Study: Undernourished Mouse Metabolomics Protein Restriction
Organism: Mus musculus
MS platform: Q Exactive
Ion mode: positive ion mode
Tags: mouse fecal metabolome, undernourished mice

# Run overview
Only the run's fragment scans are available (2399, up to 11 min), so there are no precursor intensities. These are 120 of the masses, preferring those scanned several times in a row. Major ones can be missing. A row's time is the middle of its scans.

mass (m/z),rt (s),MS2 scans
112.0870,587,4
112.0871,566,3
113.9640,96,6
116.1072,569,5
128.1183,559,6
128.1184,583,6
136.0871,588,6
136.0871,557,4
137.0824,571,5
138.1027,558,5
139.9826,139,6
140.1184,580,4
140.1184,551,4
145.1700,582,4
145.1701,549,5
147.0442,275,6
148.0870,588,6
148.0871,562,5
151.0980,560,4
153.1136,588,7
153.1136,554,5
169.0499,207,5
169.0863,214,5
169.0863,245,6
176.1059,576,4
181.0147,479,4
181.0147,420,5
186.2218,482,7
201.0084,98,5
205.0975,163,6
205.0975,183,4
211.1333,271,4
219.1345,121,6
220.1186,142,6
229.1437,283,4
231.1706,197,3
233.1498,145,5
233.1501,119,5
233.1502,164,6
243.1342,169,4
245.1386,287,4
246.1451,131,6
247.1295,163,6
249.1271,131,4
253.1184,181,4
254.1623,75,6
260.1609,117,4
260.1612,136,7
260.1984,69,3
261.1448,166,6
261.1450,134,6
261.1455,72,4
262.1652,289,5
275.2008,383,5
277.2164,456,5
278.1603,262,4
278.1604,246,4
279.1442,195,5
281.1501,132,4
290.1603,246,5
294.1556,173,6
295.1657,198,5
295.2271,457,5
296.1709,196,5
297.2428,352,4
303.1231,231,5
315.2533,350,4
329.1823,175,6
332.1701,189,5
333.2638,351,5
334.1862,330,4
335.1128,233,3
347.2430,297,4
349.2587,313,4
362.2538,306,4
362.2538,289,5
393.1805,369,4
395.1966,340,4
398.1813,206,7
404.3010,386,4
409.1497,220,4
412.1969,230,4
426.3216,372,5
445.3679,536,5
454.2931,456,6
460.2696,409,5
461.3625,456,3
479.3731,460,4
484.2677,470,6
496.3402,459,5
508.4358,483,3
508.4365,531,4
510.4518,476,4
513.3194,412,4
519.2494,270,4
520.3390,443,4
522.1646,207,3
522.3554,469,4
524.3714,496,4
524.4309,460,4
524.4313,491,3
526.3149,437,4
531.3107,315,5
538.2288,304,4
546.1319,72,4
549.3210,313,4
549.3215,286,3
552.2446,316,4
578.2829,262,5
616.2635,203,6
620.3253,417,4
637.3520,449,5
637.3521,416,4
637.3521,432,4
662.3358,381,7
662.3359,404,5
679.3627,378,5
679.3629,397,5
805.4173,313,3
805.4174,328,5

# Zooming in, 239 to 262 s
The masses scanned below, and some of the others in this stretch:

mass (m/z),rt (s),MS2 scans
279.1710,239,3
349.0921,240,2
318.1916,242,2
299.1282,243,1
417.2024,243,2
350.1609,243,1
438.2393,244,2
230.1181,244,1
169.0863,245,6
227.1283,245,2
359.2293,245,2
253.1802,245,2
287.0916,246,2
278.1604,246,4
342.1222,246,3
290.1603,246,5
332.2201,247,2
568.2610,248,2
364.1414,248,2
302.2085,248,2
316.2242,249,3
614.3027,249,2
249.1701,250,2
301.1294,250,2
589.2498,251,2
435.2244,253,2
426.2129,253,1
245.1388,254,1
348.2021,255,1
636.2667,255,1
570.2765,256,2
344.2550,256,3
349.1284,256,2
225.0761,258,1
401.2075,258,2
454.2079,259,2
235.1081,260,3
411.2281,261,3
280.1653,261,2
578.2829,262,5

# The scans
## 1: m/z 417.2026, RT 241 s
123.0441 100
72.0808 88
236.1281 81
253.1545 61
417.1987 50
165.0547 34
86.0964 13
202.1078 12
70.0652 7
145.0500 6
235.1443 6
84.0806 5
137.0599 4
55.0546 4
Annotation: Likely formula C22H28N2O6 ([M+H]+, ion C22H29N2O6+). Likely class: Phenols.
Peaks: 55.0546 C4H7+; 70.0652 C4H8N+; 72.0808 C4H10N+; 84.0806 C5H10N+; 86.0964 C5H12N+; 123.0441 C7H7O2+; 137.0599 C8H9O2+; 145.0500 C6H9O4+; 165.0547 C9H9O3+; 202.1078 C9H16NO4+; 235.1443 C13H19N2O2+ loss of C9H10O4; 236.1281 C13H18NO3+ loss of C9H11NO3; 253.1545 C13H21N2O3+ loss of C9H8O3; 417.1987 precursor
Possible structures for C22H28N2O6 [M+H]+ (probability): O=C(CCc1ccc(O)c(O)c1)NCCCCNC(=O)CCc1ccc(O)c(O)c1 (in silico), p=0.20; O=C(CCc1ccc(O)cc1O)NCCCCNC(=O)CCc1ccc(O)cc1O, p=0.04; not listed, p=0.76

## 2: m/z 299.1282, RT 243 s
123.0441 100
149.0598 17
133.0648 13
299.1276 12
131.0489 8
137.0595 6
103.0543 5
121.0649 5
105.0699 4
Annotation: Composition C18H19O4+; not identified further.
Peaks: 103.0543 C8H7+ loss of C10H12O4; 105.0699 C8H9+ loss of C10H10O4; 121.0649 C8H9O+ loss of C10H10O3; 123.0441 C7H7O2+ loss of C11H12O2; 131.0489 C9H7O+ loss of C9H12O3; 133.0648 C9H9O+ loss of C9H10O3; 137.0595 C8H9O2+ loss of C10H10O2; 149.0598 C9H9O2+ loss of C9H10O2; 299.1276 precursor

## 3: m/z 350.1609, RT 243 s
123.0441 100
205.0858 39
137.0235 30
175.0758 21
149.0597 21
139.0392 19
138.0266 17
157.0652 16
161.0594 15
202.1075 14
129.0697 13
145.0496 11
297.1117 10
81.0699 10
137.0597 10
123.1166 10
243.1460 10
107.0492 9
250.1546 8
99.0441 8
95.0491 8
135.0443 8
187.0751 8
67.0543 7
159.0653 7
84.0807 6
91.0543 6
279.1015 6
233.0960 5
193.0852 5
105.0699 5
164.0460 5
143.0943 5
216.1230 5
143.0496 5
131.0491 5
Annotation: Likely formula C18H20O6 ([M+NH4]+, ion C18H24NO6+).
Peaks: 67.0543 C5H7+; 81.0699 C6H9+; 91.0543 C7H7+; 95.0491 C6H7O+; 99.0441 C5H7O2+; 105.0699 C8H9+; 107.0492 C7H7O+; 123.0441 C7H7O2+; 123.1166 C9H15+; 129.0697 C10H9+; 131.0491 C9H7O+; 135.0443 C8H7O2+; 137.0235 C7H5O3+; 137.0597 C8H9O2+; 139.0392 C7H7O3+; 143.0496 C10H7O+; 145.0496 C6H9O4+; 149.0597 C9H9O2+; 157.0652 C11H9O+ loss of C7H15NO5; 159.0653 C7H11O4+ loss of C11H13NO2; 161.0594 C10H9O2+ loss of C8H15NO4; 175.0758 C11H11O2+ loss of C7H13NO4; 187.0751 C12H11O2+ loss of C6H13NO4; 193.0852 C11H13O3+ loss of C7H11NO3; 202.1075 C9H16NO4+ loss of C9H8O2; 205.0858 C12H13O3+ loss of C6H11NO3; 216.1230 C10H18NO4+ loss of C8H6O2; 233.0960 C17H13O+; 279.1015 C18H15O3+; 297.1117 C18H17O4+ loss of 2 H2O + NH3

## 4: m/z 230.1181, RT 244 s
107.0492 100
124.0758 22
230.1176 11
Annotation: Composition C14H16NO2+; not identified further.
Peaks: 107.0492 C7H7O+ loss of C7H9NO; 124.0758 C7H10NO+ loss of C7H6O; 230.1176 precursor

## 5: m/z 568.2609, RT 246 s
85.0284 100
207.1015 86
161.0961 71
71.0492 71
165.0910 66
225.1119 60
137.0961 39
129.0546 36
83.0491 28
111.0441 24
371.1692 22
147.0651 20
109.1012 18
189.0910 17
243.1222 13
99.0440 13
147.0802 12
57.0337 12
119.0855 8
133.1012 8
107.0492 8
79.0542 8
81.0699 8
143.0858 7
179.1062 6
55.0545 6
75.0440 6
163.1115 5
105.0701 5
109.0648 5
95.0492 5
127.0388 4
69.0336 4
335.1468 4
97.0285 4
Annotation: Likely formula C24H38O14 ([M+NH4]+, ion C24H42NO14+).
Peaks: 55.0545 C4H7+; 57.0337 C3H5O+; 69.0336 C4H5O+; 71.0492 C4H7O+; 75.0440 C3H7O2+; 79.0542 C6H7+; 81.0699 C6H9+; 83.0491 C5H7O+; 85.0284 C4H5O2+; 95.0492 C6H7O+; 97.0285 C5H5O2+; 99.0440 C5H7O2+; 105.0701 C8H9+; 107.0492 C7H7O+; 109.0648 C7H9O+; 109.1012 C8H13+; 111.0441 C6H7O2+; 119.0855 C9H11+; 127.0388 C6H7O3+; 129.0546 C6H9O3+; 133.1012 C10H13+; 137.0961 C9H13O+; 143.0858 C11H11+; 147.0651 C6H11O4+; 147.0802 C10H11O+; 161.0961 C11H13O+; 163.1115 C11H15O+; 165.0910 C10H13O2+; 179.1062 C11H15O2+; 189.0910 C12H13O2+; 207.1015 C12H15O3+; 225.1119 C12H17O4+; 243.1222 C12H19O5+; 371.1692 C18H27O8+ loss of C6H15NO6

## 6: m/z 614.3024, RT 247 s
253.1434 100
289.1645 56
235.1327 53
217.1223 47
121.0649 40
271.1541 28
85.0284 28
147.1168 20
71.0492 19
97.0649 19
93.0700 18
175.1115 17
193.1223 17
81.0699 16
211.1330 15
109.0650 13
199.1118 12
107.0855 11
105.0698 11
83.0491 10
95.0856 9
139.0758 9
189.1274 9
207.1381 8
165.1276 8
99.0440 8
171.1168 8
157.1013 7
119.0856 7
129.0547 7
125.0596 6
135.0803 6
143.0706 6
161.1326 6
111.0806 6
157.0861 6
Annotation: Likely formula C26H44O15 ([M+NH4]+, ion C26H48NO15+). Likely class: Fatty Acyls.
Peaks: 71.0492 C4H7O+; 81.0699 C6H9+; 83.0491 C5H7O+; 85.0284 C4H5O2+; 93.0700 C7H9+; 95.0856 C7H11+; 97.0649 C6H9O+; 99.0440 C5H7O2+; 105.0698 C8H9+; 107.0855 C8H11+; 109.0650 C7H9O+; 111.0806 C7H11O+; 119.0856 C9H11+; 121.0649 C8H9O+; 125.0596 C7H9O2+; 129.0547 C6H9O3+; 135.0803 C9H11O+; 139.0758 C8H11O2+; 143.0706 C7H11O3+; 147.1168 C11H15+; 157.0861 C8H13O3+; 157.1013 C12H13+; 161.1326 C12H17+; 165.1276 C11H17O+; 171.1168 C13H15+; 175.1115 C12H15O+; 189.1274 C13H17O+; 193.1223 C12H17O2+; 199.1118 C14H15O+; 207.1381 C13H19O2+; 211.1330 C12H19O3+; 217.1223 C14H17O2+; 235.1327 C14H19O3+; 253.1434 C14H21O4+; 271.1541 C14H23O5+; 289.1645 C14H25O6+

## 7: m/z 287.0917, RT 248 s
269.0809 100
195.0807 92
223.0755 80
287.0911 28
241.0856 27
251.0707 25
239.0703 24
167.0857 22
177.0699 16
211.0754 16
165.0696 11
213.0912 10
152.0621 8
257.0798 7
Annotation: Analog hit: Hydrangenol | O=C1OC(c2ccc(O)cc2)Cc2cccc(O)c21 | [M+H]+ | delta +30.0106 | +CH2O. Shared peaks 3, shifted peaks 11. That gives C16H14O5 ([M+H]+). The scaffold is a hypothesis.
Peaks: 165.0696 C13H9+ loss of C3H6O5; 167.0857 C13H11+ loss of C3H4O5; 177.0699 C14H9+ loss of C2H6O5; 195.0807 C14H11O+ loss of C2H4O4; 211.0754 C14H11O2+ loss of C2H4O3; 213.0912 C14H13O2+ loss of C2H2O3; 223.0755 C15H11O2+ loss of CH2O2 + H2O; 239.0703 C15H11O3+ loss of CH4O2; 241.0856 C15H13O3+ loss of CH2O2; 251.0707 C16H11O3+ loss of 2 H2O; 269.0809 C16H13O4+ loss of H2O; 287.0911 precursor

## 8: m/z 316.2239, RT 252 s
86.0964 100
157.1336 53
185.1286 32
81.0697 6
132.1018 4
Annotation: Likely formula C15H29N3O4 ([M+H]+, ion C15H30N3O4+).
Peaks: 81.0697 C6H9+; 86.0964 C5H12N+; 132.1018 C6H14NO2+ loss of C9H16N2O2; 157.1336 C8H17N2O+ loss of C7H13NO3; 185.1286 C9H17N2O2+ loss of C6H13NO2

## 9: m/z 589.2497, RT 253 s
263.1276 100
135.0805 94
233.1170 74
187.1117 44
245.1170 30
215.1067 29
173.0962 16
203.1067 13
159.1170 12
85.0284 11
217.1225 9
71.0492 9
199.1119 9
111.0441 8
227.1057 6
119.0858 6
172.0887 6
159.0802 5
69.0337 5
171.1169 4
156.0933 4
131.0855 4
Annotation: Composition C27H41O14+; not identified further. Likely class: Prenol lipids.
Peaks: 69.0337 C4H5O+; 71.0492 C4H7O+; 85.0284 C4H5O2+; 111.0441 C6H7O2+; 119.0858 C9H11+; 131.0855 C10H11+; 135.0805 C9H11O+; 159.0802 C11H11O+; 159.1170 C12H15+; 171.1169 C13H15+; 173.0962 C12H13O+; 187.1117 C13H15O+; 199.1119 C14H15O+; 203.1067 C13H15O2+; 215.1067 C14H15O2+; 217.1225 C14H17O2+; 233.1170 C14H17O3+; 245.1170 C15H17O3+; 263.1276 C15H19O4+

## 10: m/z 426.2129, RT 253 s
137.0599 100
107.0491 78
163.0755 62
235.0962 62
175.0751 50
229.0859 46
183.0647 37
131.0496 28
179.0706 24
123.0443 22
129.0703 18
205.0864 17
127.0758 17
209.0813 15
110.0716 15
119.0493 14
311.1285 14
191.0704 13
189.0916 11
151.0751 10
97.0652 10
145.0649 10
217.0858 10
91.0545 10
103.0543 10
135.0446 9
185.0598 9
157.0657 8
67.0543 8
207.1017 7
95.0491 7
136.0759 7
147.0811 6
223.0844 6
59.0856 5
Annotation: Best ion formula, uncertain: C21H32NO8+.
Peaks: 59.0856 C4H11+; 67.0543 C5H7+; 91.0545 C7H7+; 95.0491 C6H7O+; 97.0652 C6H9O+; 103.0543 C8H7+; 107.0491 C7H7O+; 119.0493 C8H7O+; 123.0443 C7H7O2+; 127.0758 C7H11O2+; 129.0703 C10H9+; 131.0496 C9H7O+; 135.0446 C8H7O2+; 136.0759 C8H10NO+; 137.0599 C8H9O2+; 145.0649 C10H9O+; 147.0811 C10H11O+; 151.0751 C9H11O2+; 157.0657 C11H9O+; 163.0755 C10H11O2+; 175.0751 C11H11O2+; 179.0706 C10H11O3+; 183.0647 C9H11O4+; 185.0598 C12H9O2+; 189.0916 C12H13O2+; 191.0704 C11H11O3+; 205.0864 C12H13O3+; 207.1017 C12H15O3+; 209.0813 C11H13O4+; 217.0858 C13H13O3+; 229.0859 C14H13O3+; 235.0962 C13H15O4+ loss of C8H17NO4; 311.1285 C19H19O4+

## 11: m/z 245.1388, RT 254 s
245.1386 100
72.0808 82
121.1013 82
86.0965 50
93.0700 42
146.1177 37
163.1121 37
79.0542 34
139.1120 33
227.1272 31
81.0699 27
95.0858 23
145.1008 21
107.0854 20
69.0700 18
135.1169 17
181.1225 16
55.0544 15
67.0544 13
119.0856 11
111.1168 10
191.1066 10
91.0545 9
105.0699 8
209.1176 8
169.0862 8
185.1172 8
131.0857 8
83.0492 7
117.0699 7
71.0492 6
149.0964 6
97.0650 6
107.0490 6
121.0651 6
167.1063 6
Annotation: Precursor loses H2O to 227.1272, 3 H2O to 191.1066, CH2O2 + H2O to 181.1225. Small ions: 169.0862 C9H13O3+, 139.1120 C9H15O+, 135.1169 C10H15+, 121.1013 C9H13+, 111.1168 C8H15+, 107.0854 C8H11+, 97.0650 C6H9O+, 95.0858 C7H11+, 93.0700 C7H9+, 86.0965 C5H12N+, 83.0492 C5H7O+, 81.0699 C6H9+, 79.0542 C6H7+, 72.0808 C4H10N+, 71.0492 C4H7O+, 69.0700 C5H9+, 67.0544 C5H7+, 55.0544 C4H7+. Commonly read as 86.0965 (leucine or isoleucine immonium), though other structures fit. No formula scored well. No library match.

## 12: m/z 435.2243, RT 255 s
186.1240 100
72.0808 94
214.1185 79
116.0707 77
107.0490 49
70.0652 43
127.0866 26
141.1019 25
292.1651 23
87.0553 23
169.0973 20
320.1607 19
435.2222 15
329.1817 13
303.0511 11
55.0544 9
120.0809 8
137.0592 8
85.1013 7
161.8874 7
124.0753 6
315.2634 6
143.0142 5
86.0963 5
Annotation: Likely formula C21H30N4O6 ([M+H]+, ion C21H31N4O6+). Likely class: Carboxylic acids and derivatives.
Peaks: 55.0544 C4H7+; 70.0652 C4H8N+; 72.0808 C4H10N+; 85.1013 C6H13+; 86.0963 C5H12N+; 87.0553 C3H7N2O+; 107.0490 C7H7O+; 116.0707 C5H10NO2+; 120.0809 C8H10N+; 124.0753 C7H10NO+; 127.0866 C6H11N2O+; 137.0592 C8H9O2+; 141.1019 C7H13N2O+; 169.0973 C8H13N2O2+; 186.1240 C8H16N3O2+; 214.1185 C9H16N3O3+; 292.1651 C15H22N3O3+ loss of C6H9NO3; 320.1607 C16H22N3O4+ loss of C5H9NO2; 329.1817 C14H25N4O5+ loss of C7H6O; 435.2222 precursor

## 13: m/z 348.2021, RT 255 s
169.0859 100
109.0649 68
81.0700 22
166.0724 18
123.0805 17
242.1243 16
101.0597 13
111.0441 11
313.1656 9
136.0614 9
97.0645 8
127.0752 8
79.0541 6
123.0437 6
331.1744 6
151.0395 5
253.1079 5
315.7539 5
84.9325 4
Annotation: Likely formula C16H26O7 ([M+NH4]+, ion C16H30NO7+).
Peaks: 79.0541 C6H7+; 81.0700 C6H9+; 97.0645 C6H9O+; 101.0597 C5H9O2+; 109.0649 C7H9O+; 111.0441 C6H7O2+; 123.0437 C7H7O2+; 123.0805 C8H11O+; 127.0752 C7H11O2+; 151.0395 C8H7O3+; 169.0859 C9H13O3+ loss of C7H17NO4; 242.1243 C8H20NO7+ loss of C8H10; 253.1079 C13H17O5+; 313.1656 C16H25O6+ loss of H2O + NH3; 331.1744 C16H27O7+ loss of NH3

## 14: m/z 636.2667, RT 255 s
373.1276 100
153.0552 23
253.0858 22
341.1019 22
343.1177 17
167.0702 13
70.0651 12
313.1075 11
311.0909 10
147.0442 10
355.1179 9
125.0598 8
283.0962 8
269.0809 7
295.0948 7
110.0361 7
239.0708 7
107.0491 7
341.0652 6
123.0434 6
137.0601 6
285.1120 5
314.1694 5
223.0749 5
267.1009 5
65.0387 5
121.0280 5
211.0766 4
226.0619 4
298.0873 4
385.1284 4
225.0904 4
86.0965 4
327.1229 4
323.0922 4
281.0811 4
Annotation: Candidate ion formulas, none certain: C31H42NO13+, score 0.58. Under C31H42NO13+: peaks explained: 385.1284 C21H21O7+, 373.1276 C20H21O7+, 355.1179 C20H19O6+, 343.1177 C19H19O6+, 341.1019 C19H17O6+, 341.0652 C18H13O7+, 327.1229 C19H19O5+, 323.0922 C19H15O5+, 313.1075 C18H17O5+, 311.0909 C18H15O5+, 298.0873 C20H12NO2+, 285.1120 C17H17O4+, 283.0962 C17H15O4+, 281.0811 C17H13O4+, 269.0809 C16H13O4+, 267.1009 C17H15O3+, 253.0858 C16H13O3+, 239.0708 C15H11O3+, 225.0904 C15H13O2+, 223.0749 C15H11O2+, 167.0702 C9H11O3+, 153.0552 C8H9O3+, 147.0442 C9H7O2+, 137.0601 C8H9O2+, 125.0598 C7H9O2+, 123.0434 C7H7O2+, 121.0280 C7H5O2+, 107.0491 C7H7O+, 65.0387 C5H5+. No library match.

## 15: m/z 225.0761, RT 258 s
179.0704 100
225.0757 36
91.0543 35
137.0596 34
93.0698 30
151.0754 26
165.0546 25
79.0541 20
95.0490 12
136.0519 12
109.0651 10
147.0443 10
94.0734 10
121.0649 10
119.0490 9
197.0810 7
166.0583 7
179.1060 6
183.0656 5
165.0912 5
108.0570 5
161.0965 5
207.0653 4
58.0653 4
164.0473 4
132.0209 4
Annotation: Composition C11H13O5+; not identified further.
Peaks: 79.0541 C6H7+ loss of C5H6O5; 91.0543 C7H7+ loss of C4H6O5; 93.0698 C7H9+ loss of C4H4O5; 95.0490 C6H7O+ loss of C5H6O4; 109.0651 C7H9O+ loss of C4H4O4; 119.0490 C8H7O+ loss of C3H6O4; 121.0649 C8H9O+ loss of C3H4O4; 136.0519 C8H8O2+•; 137.0596 C8H9O2+ loss of C3H4O3; 147.0443 C9H7O2+ loss of C2H6O3; 151.0754 C9H11O2+ loss of C2H2O3; 165.0546 C9H9O3+ loss of C2H4O2; 179.0704 C10H11O3+ loss of CH2O2; 183.0656 C9H11O4+ loss of C2H2O; 197.0810 C10H13O4+ loss of CO; 207.0653 C11H11O4+ loss of H2O; 225.0757 precursor

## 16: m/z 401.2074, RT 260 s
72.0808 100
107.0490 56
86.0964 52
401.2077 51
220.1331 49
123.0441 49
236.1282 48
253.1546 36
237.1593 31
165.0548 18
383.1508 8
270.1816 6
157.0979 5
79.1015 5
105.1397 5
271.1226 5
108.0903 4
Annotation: Likely formula C22H28N2O5 ([M+H]+, ion C22H29N2O5+). Likely class: Phenols.
Peaks: 72.0808 C4H10N+; 86.0964 C5H12N+; 107.0490 C7H7O+; 123.0441 C7H7O2+; 157.0979 C7H13N2O2+; 165.0548 C9H9O3+; 220.1331 C13H18NO2+ loss of C9H11NO3; 236.1282 C13H18NO3+ loss of C9H11NO2; 237.1593 C13H21N2O2+ loss of C9H8O3; 253.1546 C13H21N2O3+ loss of C9H8O2; 271.1226 C19H15N2+; 401.2077 precursor
Possible structures for C22H28N2O5 [M+H]+ (probability): O=C(CCc1ccc(O)cc1)NCCCCNC(=O)CCc1ccc(O)c(O)c1 (in silico), p=0.21; not listed, p=0.79

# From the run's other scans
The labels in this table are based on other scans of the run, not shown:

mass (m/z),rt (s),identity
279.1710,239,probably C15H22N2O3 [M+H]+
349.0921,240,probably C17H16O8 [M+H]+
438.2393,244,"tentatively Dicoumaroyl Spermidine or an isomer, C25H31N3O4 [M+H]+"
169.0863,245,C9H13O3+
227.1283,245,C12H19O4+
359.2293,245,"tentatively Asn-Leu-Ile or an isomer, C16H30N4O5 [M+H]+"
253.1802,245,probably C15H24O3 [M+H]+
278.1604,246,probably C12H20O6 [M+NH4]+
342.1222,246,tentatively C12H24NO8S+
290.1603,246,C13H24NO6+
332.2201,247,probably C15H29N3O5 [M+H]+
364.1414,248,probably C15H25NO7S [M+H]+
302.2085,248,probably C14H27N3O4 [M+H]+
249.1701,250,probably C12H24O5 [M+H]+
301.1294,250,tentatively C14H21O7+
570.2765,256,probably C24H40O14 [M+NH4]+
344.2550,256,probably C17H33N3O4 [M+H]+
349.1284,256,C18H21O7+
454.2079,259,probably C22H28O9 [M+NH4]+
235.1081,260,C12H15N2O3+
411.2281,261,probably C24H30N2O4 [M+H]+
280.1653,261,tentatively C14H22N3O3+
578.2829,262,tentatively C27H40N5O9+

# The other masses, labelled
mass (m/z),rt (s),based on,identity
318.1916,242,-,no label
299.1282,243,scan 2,C18H19O4+
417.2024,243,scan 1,probably C22H28N2O6 [M+H]+
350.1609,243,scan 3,probably C18H20O6 [M+NH4]+
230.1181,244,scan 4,C14H16NO2+
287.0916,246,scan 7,probably C16H14O5 [M+H]+
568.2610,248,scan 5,probably C24H38O14 [M+NH4]+
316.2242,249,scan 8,probably C15H29N3O4 [M+H]+
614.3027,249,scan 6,probably C26H44O15 [M+NH4]+
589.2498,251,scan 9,C27H41O14+
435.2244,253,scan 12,probably C21H30N4O6 [M+H]+
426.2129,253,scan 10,tentatively C21H32NO8+
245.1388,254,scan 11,no label
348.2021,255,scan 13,probably C16H26O7 [M+NH4]+
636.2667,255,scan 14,no label
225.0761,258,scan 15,C11H13O5+
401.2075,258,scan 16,probably C22H28N2O5 [M+H]+